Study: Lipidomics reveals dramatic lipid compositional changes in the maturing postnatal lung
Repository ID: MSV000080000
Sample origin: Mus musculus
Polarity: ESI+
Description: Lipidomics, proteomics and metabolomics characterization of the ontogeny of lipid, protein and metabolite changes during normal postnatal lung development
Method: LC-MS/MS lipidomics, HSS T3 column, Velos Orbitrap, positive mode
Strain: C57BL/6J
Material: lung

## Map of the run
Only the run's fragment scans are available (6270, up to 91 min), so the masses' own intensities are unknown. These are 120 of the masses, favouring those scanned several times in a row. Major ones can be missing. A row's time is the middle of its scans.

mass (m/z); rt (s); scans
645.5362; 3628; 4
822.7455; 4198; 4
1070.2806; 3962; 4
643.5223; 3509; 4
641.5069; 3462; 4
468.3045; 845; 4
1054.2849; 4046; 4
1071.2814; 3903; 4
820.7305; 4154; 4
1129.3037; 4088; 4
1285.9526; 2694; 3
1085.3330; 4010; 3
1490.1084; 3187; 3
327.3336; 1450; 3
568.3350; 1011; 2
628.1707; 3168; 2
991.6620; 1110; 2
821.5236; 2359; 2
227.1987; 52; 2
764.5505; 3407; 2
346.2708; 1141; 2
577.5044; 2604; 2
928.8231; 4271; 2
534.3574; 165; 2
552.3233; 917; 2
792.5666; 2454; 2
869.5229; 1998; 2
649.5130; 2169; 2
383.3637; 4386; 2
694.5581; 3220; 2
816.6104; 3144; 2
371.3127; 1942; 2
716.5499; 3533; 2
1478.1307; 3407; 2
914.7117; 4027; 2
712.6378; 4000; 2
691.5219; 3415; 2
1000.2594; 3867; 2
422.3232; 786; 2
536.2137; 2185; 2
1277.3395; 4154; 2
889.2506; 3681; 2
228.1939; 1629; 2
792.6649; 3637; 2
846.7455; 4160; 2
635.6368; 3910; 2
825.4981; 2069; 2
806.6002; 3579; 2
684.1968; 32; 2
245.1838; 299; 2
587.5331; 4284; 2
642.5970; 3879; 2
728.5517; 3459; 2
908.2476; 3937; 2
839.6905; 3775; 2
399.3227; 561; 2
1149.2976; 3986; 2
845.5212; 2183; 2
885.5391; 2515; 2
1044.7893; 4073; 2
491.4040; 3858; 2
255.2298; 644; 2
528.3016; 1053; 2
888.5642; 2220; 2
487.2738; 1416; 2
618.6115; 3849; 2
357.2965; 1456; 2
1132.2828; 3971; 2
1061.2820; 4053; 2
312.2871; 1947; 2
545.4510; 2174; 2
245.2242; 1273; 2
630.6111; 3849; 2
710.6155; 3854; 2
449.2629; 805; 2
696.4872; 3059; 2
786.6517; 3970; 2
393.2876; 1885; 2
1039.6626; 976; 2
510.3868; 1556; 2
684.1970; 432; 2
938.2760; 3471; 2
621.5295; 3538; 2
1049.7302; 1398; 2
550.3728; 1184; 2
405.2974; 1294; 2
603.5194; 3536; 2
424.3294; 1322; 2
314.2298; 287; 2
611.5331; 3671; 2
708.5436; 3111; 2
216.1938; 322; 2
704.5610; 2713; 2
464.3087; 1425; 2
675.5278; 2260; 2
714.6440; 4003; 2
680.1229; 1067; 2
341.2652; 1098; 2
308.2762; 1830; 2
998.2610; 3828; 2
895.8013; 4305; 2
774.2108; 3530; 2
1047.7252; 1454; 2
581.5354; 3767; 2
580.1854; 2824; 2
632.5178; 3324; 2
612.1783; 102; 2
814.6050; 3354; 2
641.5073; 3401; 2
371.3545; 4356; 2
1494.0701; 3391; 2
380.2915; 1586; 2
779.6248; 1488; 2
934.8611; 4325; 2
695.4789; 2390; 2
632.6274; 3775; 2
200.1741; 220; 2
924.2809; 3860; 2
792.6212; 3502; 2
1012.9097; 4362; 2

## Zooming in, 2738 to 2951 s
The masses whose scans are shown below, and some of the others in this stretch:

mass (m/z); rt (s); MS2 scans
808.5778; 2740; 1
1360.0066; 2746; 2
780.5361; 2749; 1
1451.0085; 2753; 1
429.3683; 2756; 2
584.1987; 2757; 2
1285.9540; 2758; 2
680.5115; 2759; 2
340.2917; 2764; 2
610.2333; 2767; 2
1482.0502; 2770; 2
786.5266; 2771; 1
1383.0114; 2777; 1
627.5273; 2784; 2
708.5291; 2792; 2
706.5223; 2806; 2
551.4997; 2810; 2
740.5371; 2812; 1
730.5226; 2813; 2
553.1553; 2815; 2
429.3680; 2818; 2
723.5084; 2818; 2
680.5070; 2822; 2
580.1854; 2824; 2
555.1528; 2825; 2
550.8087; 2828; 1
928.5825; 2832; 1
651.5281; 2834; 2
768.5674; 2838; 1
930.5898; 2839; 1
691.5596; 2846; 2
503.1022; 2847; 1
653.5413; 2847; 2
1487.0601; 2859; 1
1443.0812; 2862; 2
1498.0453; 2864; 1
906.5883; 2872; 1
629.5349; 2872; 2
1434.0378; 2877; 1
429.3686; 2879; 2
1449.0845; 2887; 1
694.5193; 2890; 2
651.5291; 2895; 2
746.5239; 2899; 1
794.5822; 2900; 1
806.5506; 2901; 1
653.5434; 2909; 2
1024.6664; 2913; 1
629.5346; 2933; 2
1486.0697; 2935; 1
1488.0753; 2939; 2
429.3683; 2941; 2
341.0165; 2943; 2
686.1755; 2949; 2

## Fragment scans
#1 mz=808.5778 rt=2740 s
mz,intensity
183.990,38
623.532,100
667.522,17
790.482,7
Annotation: Fragment formulas: 667.522 C36H76O8P+, 623.532 C35H76O6P+. Tentative composition C46H83NO8P+. (p = 0.51)

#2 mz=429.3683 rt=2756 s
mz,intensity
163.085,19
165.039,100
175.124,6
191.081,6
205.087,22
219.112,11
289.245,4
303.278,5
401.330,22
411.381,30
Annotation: Composition C29H49O2+; not identified further. A better scan would help confirm this. Much of the strong signal is not assigned to this ion.

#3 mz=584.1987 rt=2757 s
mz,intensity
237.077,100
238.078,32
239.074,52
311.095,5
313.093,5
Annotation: Formula candidates: C27H35N3NaO8S+, score 0.11. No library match.

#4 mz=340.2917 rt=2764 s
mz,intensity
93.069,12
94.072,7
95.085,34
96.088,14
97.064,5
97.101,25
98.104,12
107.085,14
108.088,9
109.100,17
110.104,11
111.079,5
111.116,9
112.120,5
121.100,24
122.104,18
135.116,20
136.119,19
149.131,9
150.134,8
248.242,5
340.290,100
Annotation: Small ions: 135.116 C10H15+, 121.100 C9H13+, 109.100 C8H13+, 97.101 C7H13+, 95.085 C7H11+. No formula scored well. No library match.

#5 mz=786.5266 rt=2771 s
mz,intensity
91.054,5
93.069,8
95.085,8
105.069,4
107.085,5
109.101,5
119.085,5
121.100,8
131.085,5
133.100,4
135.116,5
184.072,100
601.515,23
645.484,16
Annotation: Small ions: 135.116 C10H15+, 121.100 C9H13+, 95.085 C7H11+, 93.069 C7H9+, 91.054 C7H7+. No formula scored well. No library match.

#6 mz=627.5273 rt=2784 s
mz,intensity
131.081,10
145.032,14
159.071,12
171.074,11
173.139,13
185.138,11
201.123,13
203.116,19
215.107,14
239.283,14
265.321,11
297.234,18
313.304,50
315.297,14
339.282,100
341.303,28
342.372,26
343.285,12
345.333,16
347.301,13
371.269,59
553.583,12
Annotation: Composition C41H71O4+; not identified further. A better scan would help confirm this. Much of the strong signal is not assigned to this ion.

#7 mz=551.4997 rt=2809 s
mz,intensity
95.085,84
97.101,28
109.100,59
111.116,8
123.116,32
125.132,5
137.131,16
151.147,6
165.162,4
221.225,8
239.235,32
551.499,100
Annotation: Fragments: 239.235 C16H31O+, 123.116 C9H15+, 109.100 C8H13+, 95.085 C7H11+. Composition C35H67O4+; not identified further. (p = 1.00)

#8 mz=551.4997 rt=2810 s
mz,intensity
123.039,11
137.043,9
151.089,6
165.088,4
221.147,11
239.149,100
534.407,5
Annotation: Tentative composition C36H63N4+.

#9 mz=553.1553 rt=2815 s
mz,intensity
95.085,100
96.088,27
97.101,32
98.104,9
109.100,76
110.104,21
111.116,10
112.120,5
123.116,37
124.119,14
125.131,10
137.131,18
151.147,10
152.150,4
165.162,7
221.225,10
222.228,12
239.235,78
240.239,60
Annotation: Small ions: 137.131 C10H17+, 123.116 C9H15+, 109.100 C8H13+, 97.101 C7H13+, 95.085 C7H11+. Formula candidates: C18H33O19+, score 0.24. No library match.

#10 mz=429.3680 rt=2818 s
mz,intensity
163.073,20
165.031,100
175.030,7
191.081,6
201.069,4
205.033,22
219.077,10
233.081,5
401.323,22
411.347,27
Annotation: Composition C29H49O2+; not identified further. A better scan would help confirm this. Much of the strong signal is not assigned to this ion.

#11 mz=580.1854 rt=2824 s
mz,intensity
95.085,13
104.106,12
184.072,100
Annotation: Small ions: 104.106 C5H14NO+, 95.085 C7H11+. No formula scored well. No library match.

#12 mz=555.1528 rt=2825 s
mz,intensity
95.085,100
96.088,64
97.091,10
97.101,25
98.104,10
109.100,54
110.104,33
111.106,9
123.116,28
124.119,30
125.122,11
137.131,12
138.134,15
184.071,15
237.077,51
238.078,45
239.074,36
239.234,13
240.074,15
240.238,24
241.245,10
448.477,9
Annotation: Small ions: 137.131 C10H17+, 123.116 C9H15+, 109.100 C8H13+, 97.101 C7H13+, 95.085 C7H11+. No formula scored well. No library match.

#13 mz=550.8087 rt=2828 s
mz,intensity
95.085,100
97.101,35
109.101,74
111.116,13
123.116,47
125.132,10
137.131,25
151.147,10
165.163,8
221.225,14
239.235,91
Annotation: Small ions: 137.131 C10H17+, 123.116 C9H15+, 109.101 C8H13+, 97.101 C7H13+, 95.085 C7H11+. No formula scored well. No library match.

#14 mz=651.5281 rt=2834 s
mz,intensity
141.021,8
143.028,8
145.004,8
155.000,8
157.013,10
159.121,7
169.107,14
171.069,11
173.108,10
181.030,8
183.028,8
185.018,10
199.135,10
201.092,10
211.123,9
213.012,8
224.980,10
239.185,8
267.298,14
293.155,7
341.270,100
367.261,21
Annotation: Composition C43H71O4+; not identified further. A better scan would help confirm this.

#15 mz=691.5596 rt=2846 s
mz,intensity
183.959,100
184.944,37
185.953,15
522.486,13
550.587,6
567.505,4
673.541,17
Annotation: Likely inorganic or metal-containing ion. (p = 0.65)

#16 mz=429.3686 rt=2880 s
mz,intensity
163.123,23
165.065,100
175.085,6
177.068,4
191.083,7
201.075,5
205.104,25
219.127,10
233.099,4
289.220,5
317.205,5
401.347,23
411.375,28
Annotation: Composition C29H49O2+; not identified further. A better scan would help confirm this. Much of the strong signal is not assigned to this ion.

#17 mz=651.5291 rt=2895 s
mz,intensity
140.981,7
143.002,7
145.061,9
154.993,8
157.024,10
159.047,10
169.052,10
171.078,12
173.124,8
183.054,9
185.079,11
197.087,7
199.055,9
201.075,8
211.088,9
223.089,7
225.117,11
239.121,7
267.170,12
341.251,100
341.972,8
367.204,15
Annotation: Composition C43H71O4+; not identified further. A better scan would help confirm this.

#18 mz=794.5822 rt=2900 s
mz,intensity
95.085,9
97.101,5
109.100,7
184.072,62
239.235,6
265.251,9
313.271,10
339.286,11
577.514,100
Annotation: Small ions: 109.100 C8H13+, 97.101 C7H13+, 95.085 C7H11+. No formula scored well. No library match.

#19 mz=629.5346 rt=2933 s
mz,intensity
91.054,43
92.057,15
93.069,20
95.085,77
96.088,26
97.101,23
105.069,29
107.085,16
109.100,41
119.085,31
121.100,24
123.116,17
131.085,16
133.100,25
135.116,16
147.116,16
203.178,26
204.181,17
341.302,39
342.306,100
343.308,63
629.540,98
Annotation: Small ions: 119.085 C9H11+, 109.100 C8H13+, 105.069 C8H9+, 95.085 C7H11+, 91.054 C7H7+. Commonly read as 91.054 (benzyl or tropylium), though other structures fit. No formula scored well. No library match.

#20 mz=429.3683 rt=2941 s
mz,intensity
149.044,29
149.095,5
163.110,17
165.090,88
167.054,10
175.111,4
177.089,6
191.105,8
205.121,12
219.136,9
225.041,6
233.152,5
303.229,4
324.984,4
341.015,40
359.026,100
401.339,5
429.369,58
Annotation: Fragment formulas: 165.090 C10H13O2+, 163.110 C11H15O+. Tentative composition C29H49O2+. Much of the strong signal is not assigned to this ion.

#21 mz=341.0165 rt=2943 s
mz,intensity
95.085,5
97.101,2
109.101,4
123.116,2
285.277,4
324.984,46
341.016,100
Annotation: Small ions: 109.101 C8H13+, 95.085 C7H11+. No formula scored well. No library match.

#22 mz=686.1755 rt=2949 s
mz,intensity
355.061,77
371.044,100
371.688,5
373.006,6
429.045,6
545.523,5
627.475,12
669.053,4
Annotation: Likely siloxane background ion. A better scan would help confirm this. (p = 0.93)

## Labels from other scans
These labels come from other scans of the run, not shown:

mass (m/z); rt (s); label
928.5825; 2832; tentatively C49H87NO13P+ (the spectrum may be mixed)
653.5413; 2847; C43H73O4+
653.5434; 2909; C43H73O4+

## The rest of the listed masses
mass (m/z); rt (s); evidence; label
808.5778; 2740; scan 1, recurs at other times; tentatively C46H83NO8P+ (perhaps background, or a peak's tail)
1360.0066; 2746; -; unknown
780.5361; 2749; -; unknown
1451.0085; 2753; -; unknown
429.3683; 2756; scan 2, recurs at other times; probably C29H49O2+ (the spectrum may be mixed) (perhaps background, or a peak's tail)
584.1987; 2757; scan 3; unknown
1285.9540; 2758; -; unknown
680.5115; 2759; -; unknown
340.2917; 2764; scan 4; unknown
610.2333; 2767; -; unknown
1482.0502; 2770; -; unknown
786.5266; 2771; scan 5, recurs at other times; unknown (perhaps background, or a peak's tail)
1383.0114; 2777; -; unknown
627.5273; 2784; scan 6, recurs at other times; probably C41H71O4+ (the spectrum may be mixed) (perhaps background, or a peak's tail)
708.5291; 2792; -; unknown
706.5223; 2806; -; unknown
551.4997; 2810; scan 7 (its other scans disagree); C35H67O4+
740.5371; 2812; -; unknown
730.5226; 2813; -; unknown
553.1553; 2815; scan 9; unknown
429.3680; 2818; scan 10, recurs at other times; probably C29H49O2+ (the spectrum may be mixed) (perhaps background, or a peak's tail)
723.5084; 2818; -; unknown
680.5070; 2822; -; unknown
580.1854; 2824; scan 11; unknown
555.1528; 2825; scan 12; unknown
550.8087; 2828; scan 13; unknown
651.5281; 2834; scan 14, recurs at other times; probably C43H71O4+ (perhaps background, or a peak's tail)
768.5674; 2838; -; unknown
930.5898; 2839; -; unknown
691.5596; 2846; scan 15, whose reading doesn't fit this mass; unknown
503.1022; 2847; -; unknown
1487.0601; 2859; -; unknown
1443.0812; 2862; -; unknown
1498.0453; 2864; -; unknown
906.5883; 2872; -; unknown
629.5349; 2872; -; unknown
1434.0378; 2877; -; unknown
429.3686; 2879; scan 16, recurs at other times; probably C29H49O2+ (the spectrum may be mixed) (perhaps background, or a peak's tail)
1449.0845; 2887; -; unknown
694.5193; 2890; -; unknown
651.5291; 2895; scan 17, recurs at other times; probably C43H71O4+ (perhaps background, or a peak's tail)
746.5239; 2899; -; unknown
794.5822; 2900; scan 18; unknown
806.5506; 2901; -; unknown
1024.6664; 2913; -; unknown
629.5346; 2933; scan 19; unknown
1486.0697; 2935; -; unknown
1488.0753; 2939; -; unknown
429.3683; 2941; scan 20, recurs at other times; tentatively C29H49O2+ (the spectrum may be mixed) (perhaps background, or a peak's tail)
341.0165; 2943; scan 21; unknown
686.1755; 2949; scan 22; probably a siloxane background ion